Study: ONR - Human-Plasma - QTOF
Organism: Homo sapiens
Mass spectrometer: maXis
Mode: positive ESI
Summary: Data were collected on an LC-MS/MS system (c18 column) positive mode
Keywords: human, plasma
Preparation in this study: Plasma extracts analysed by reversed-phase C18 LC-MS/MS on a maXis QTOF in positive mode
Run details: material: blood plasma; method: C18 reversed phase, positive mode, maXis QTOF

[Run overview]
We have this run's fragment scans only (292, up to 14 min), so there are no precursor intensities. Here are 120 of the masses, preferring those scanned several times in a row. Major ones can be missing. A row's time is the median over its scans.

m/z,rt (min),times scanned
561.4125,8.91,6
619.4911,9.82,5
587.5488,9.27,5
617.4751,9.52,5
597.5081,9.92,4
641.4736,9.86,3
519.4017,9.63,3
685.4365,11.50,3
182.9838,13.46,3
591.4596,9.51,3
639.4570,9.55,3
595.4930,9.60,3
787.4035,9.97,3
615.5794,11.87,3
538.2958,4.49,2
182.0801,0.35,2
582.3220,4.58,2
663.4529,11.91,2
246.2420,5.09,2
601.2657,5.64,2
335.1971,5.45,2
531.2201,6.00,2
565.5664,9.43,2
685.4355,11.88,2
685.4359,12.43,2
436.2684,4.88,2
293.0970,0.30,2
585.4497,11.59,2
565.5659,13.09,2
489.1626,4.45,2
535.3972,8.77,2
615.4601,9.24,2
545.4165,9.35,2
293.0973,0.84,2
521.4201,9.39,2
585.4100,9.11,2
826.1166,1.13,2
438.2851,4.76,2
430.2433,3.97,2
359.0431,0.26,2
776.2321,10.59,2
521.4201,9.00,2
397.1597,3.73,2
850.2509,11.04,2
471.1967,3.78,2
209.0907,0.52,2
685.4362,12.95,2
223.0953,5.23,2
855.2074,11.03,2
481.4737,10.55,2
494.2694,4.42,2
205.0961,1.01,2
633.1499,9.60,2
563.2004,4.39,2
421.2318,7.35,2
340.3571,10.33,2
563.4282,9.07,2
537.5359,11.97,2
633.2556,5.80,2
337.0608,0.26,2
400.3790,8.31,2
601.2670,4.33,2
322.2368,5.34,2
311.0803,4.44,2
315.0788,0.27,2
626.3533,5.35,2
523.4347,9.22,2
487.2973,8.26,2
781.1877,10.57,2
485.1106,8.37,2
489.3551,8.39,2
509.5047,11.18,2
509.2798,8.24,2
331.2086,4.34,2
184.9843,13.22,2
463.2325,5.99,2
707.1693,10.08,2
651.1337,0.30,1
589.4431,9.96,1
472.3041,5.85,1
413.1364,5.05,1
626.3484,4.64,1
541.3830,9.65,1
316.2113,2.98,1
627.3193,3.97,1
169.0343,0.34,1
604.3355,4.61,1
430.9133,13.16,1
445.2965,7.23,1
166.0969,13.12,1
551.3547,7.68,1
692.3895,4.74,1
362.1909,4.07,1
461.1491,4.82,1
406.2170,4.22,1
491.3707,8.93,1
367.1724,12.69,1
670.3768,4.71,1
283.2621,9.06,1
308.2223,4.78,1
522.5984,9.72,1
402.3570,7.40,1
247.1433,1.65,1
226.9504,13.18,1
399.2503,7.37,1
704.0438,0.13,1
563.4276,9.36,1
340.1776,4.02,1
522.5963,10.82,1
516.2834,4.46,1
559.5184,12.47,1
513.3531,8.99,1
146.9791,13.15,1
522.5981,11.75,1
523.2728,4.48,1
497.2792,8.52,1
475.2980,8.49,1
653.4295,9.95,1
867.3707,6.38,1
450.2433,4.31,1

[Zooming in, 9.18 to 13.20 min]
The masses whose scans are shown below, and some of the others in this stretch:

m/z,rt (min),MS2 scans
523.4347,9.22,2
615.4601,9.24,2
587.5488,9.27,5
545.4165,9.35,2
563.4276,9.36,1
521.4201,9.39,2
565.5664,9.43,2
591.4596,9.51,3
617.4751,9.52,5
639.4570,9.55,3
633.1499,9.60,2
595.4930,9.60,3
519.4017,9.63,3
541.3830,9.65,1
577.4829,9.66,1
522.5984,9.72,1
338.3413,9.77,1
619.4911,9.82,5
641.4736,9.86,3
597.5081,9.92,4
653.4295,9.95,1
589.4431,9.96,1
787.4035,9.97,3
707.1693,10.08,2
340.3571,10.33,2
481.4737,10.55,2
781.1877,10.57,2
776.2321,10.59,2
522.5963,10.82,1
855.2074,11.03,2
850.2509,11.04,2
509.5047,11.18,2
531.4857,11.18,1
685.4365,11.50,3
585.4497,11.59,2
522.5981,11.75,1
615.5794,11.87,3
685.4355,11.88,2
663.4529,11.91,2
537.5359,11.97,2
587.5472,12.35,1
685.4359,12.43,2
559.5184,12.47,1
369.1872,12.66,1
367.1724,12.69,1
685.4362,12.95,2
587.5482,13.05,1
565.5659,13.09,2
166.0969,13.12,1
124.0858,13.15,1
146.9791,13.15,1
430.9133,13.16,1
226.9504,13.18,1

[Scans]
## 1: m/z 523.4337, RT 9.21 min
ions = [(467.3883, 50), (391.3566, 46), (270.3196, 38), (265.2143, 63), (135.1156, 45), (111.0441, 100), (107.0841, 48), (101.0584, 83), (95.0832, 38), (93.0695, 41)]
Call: Ion formula probably C32H59O5+.
Peak formulas, by exact mass:
  m/z 93.0695 C7H9+
  m/z 101.0584 C5H9O2+
  m/z 107.0841 C8H11+
  m/z 111.0441 C6H7O2+
  m/z 135.1156 C10H15+
  m/z 265.2143 C17H29O2+
  m/z 391.3566 C26H47O2+

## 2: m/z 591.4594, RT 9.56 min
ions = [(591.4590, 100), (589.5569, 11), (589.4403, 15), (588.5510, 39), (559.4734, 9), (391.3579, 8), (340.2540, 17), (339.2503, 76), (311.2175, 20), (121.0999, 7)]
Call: By mass alone: 121.0999 C9H13+. Formula: undetermined. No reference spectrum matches.

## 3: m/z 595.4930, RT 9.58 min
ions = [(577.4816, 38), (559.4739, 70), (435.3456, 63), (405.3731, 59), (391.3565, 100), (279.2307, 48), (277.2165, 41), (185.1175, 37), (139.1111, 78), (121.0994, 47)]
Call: The ion is C36H67O6+.
Peak formulas, by exact mass:
  m/z 121.0994 C9H13+
  m/z 139.1111 C9H15O+
  m/z 279.2307 C18H31O2+
  m/z 391.3565 C26H47O2+
  m/z 435.3456 C27H47O4+
  m/z 577.4816 C36H65O5+ (H2O lost)

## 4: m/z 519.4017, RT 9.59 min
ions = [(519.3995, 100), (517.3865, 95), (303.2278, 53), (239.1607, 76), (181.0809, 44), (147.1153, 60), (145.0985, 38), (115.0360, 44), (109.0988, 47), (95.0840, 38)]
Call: Ion formula probably C32H55O5+.

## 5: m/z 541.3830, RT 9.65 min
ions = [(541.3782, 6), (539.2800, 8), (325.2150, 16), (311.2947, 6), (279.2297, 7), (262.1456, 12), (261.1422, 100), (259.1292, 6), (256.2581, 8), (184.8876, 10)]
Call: Ion formula probably C32H54NaO5+. Another ion of the same compound would help confirm this.
Peak formulas, by exact mass:
  m/z 261.1422 C14H22NaO3+
  m/z 279.2297 C18H31O2+
  m/z 541.3782 C32H54NaO5+ precursor

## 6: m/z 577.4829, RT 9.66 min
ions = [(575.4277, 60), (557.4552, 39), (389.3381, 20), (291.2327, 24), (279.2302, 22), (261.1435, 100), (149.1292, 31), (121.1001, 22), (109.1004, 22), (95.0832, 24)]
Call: Ion formula probably C36H65O5+.

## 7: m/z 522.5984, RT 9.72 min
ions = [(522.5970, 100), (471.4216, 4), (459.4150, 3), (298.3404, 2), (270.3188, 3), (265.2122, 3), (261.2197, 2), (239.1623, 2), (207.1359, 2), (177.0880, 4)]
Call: The ion is C36H76N+. This scan alone may not settle the call.

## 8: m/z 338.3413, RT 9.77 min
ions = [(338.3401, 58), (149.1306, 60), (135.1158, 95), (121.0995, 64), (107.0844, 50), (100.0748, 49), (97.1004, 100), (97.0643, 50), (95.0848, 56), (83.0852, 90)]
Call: Likely formula C22H43NO ([M+H]+, ion C22H44NO+).
Peak formulas, by exact mass:
  m/z 83.0852 C6H11+
  m/z 95.0848 C7H11+
  m/z 97.0643 C6H9O+
  m/z 97.1004 C7H13+
  m/z 100.0748 C5H10NO+
  m/z 107.0844 C8H11+
  m/z 121.0995 C9H13+
  m/z 135.1158 C10H15+
  m/z 149.1306 C11H17+
  m/z 338.3401 C22H44NO+ precursor

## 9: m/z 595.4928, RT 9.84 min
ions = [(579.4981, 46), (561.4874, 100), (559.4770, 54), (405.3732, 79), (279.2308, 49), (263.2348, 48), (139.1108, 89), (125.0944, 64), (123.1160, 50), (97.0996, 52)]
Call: Ion formula probably C36H67O6+. This scan alone may not settle the call.
Peak formulas, by exact mass:
  m/z 97.0996 C7H13+
  m/z 123.1160 C9H15+
  m/z 125.0944 C8H13O+
  m/z 139.1108 C9H15O+
  m/z 263.2348 C18H31O+
  m/z 279.2308 C18H31O2+

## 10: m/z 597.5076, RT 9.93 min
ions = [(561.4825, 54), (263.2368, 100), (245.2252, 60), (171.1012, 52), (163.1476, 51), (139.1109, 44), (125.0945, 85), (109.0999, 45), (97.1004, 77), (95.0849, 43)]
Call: Ion formula probably C36H69O6+. This scan alone may not settle the call.
Peak formulas, by exact mass:
  m/z 95.0849 C7H11+
  m/z 97.1004 C7H13+
  m/z 109.0999 C8H13+
  m/z 125.0945 C8H13O+
  m/z 139.1109 C9H15O+
  m/z 163.1476 C12H19+
  m/z 171.1012 C9H15O3+
  m/z 245.2252 C18H29+
  m/z 263.2368 C18H31O+
  m/z 561.4825 C36H65O4+ (2 H2O lost)

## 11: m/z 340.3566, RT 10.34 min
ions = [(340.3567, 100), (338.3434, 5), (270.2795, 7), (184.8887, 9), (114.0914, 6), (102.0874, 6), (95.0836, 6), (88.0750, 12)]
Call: The ion is C22H46NO+.

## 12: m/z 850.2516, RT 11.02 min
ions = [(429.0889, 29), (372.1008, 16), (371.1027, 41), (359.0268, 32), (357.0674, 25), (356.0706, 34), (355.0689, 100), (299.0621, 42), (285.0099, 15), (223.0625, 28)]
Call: Reads as siloxane background ion.

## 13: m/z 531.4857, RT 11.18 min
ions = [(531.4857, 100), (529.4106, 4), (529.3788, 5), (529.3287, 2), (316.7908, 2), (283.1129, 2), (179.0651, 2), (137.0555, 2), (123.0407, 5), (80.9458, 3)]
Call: The ion is C32H64N2NaO2+. Another ion of the same compound would help confirm this.

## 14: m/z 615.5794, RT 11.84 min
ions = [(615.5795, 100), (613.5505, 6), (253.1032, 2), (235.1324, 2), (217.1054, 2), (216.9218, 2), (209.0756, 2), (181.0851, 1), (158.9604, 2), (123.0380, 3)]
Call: The ion is C38H76N2NaO2+. Another ion of the same compound would help confirm this.

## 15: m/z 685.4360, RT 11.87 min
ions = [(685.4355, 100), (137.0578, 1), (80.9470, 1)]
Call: The ion is C42H63NaO4P+. Another ion of the same compound would help confirm this.

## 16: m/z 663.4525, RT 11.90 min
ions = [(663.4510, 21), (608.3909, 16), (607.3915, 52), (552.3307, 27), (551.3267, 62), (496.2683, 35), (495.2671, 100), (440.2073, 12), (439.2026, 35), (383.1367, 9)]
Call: Putatively Tris(2,4-di-tert-butylphenyl)phosphate (C42H63O4P, [M+H]+): CC(C)(C)c1ccc(OP(=O)(Oc2ccc(C(C)(C)C)cc2C(C)(C)C)Oc2ccc(C(C)(C)C)cc2C(C)(C)C)c(C(C)(C)C)c1. Belongs to Organic acids and derivatives > Organic phosphoric acids and derivatives.
Peak formulas, by exact mass:
  m/z 383.1367 C22H24O4P+
  m/z 439.2026 C26H32O4P+
  m/z 551.3267 C34H48O4P+
  m/z 608.3909 C38H57O4P+•
  m/z 663.4510 C42H64O4P+ precursor

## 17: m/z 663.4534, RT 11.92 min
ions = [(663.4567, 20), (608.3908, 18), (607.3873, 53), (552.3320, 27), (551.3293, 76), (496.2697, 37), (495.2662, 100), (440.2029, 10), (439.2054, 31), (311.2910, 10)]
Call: Likely Tris(2,4-di-tert-butylphenyl)phosphate, CC(C)(C)c1ccc(OP(=O)(Oc2ccc(C(C)(C)C)cc2C(C)(C)C)Oc2ccc(C(C)(C)C)cc2C(C)(C)C)c(C(C)(C)C)c1 (C42H63O4P, [M+H]+).

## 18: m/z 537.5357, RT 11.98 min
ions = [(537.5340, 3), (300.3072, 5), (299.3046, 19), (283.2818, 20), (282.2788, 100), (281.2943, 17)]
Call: [M+H]+ of C34H68N2O2; a weak lead is N-[2-(hexadecanoylamino)ethyl]hexadecanamide, CCCCCCCCCCCCCCCC(=O)NCCNC(=O)CCCCCCCCCCCCCCC or something close to it. Likely class: Fatty Acyls.
Peak formulas, by exact mass:
  m/z 281.2943 C18H37N2+
  m/z 282.2788 C18H36NO+
  m/z 299.3046 C18H39N2O+
  m/z 537.5340 C34H69N2O2+ precursor

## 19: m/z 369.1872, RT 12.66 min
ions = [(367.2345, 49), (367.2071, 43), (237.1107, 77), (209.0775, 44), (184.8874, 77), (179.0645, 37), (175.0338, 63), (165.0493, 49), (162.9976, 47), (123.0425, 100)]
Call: Ion formula probably C17H30NaO7+. This scan alone may not settle the call.

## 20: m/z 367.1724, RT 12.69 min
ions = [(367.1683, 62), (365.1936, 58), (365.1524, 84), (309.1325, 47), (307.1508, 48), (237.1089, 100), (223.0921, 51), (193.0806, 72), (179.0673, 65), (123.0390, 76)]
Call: Ion formula probably C17H28NaO7+. This scan alone may not settle the call.
Peak formulas, by exact mass:
  m/z 179.0673 C8H12NaO3+
  m/z 193.0806 C9H14NaO3+
  m/z 223.0921 C10H16NaO4+
  m/z 367.1683 C17H28NaO7+ precursor

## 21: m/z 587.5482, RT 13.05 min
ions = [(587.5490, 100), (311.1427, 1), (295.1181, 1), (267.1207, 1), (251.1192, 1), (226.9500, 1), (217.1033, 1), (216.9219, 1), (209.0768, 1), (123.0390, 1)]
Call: The ion is C36H72N2NaO2+. Another ion of the same compound would help confirm this.

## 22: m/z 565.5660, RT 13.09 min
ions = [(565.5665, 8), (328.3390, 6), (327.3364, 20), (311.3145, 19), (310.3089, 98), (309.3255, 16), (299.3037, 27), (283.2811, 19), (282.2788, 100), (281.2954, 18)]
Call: [M+H]+ of C36H72N2O2; a weak lead is N-[2-(hexadecanoylamino)ethyl]octadecanamide, CCCCCCCCCCCCCCCCCC(=O)NCCNC(=O)CCCCCCCCCCCCCCC or something close to it. Likely class: Fatty Acyls.
Peak formulas, by exact mass:
  m/z 282.2788 C18H36NO+
  m/z 299.3037 C18H39N2O+
  m/z 309.3255 C20H41N2+
  m/z 310.3089 C20H40NO+
  m/z 327.3364 C20H43N2O+
  m/z 565.5665 C36H73N2O2+ precursor

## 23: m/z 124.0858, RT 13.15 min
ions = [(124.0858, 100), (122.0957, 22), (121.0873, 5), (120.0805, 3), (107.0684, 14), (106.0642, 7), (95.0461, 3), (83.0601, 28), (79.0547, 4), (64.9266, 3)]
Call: Ion formula probably C6H10N3+.

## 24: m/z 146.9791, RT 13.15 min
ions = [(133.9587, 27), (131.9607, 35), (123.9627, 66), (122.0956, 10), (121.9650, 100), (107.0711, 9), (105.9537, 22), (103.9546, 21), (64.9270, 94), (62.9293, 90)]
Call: Reads as inorganic or metal-containing ion.

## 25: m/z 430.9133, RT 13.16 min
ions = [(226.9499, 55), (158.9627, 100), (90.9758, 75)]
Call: Reads as salt cluster ion.

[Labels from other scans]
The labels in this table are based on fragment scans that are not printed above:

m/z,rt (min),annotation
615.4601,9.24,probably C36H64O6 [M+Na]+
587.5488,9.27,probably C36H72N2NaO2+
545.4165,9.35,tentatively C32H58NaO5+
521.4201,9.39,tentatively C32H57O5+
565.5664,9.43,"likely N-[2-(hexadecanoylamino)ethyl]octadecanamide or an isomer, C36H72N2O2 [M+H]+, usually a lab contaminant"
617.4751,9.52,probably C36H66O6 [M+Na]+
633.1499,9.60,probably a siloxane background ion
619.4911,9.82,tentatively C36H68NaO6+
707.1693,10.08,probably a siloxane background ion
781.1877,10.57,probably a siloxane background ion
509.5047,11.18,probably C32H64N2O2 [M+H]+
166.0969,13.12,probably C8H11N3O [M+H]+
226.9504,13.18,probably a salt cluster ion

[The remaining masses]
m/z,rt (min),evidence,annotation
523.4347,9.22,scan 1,tentatively C32H59O5+
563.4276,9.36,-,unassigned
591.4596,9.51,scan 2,unassigned
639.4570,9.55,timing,probably [M+2Na-H]+ of the molecule that gives 617.4751 (C36H66O6)
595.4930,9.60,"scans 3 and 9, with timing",probably [M+H]+ of the molecule that gives 617.4751 (C36H66O6)
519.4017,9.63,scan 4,tentatively C32H55O5+
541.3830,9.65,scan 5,tentatively C32H54NaO5+
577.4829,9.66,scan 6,tentatively C36H65O5+
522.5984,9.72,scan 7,probably C36H76N+
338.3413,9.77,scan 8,probably C22H43NO [M+H]+
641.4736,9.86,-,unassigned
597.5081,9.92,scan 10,tentatively C36H69O6+
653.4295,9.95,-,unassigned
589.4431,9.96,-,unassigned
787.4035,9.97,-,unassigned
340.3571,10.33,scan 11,probably C22H46NO+
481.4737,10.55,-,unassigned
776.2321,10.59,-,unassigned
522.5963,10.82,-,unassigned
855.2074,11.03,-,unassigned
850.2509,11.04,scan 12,probably a siloxane background ion
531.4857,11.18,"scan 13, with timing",probably [M+Na]+ of the molecule that gives 509.5047 (C32H64N2O2)
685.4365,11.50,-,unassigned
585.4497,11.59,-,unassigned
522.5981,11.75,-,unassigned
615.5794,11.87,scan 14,probably C38H76N2NaO2+
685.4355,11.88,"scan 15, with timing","probably [M+Na]+ of the molecule that gives 663.4529 (putatively Tris(2,4-di-tert-butylphenyl)phosphate), usually a lab contaminant"
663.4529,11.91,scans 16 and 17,"putatively Tris(2,4-di-tert-butylphenyl)phosphate, C42H63O4P [M+H]+, usually a lab contaminant"
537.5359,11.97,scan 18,"tentatively N-[2-(hexadecanoylamino)ethyl]hexadecanamide or an isomer, C34H68N2O2 [M+H]+, usually a lab contaminant"
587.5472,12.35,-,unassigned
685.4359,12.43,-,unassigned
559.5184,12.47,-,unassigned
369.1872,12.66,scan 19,tentatively C17H30NaO7+
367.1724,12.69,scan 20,tentatively C17H28NaO7+
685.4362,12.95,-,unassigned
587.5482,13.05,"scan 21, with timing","probably [M+Na]+ of the molecule that gives 565.5659 (tentatively N-[2-(hexadecanoylamino)ethyl]octadecanamide or an isomer), usually a lab contaminant"
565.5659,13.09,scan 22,"tentatively N-[2-(hexadecanoylamino)ethyl]octadecanamide or an isomer, C36H72N2O2 [M+H]+, usually a lab contaminant"
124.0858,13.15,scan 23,tentatively C6H10N3+
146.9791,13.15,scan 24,probably an inorganic or metal-containing ion
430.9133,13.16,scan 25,probably a salt cluster ion

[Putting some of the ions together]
- At 9.52 min, 3 masses probably come from one molecule, C36H66O6: 617.4751 [M+Na]+, 595.4930 [M+H]+ and 639.4570 [M+2Na-H]+.
- At 11.18 min, 2 masses probably come from one molecule, C32H64N2O2: 509.5047 [M+H]+ and 531.4857 [M+Na]+.
- At 11.91 min, 2 masses probably come from one molecule, putatively Tris(2,4-di-tert-butylphenyl)phosphate (C42H63O4P), usually a lab contaminant: 663.4529 [M+H]+ and 685.4355 [M+Na]+.
- At 13.09 min, 2 masses probably come from one molecule, tentatively N-[2-(hexadecanoylamino)ethyl]octadecanamide or an isomer (C36H72N2O2), usually a lab contaminant: 565.5659 [M+H]+ and 587.5482 [M+Na]+.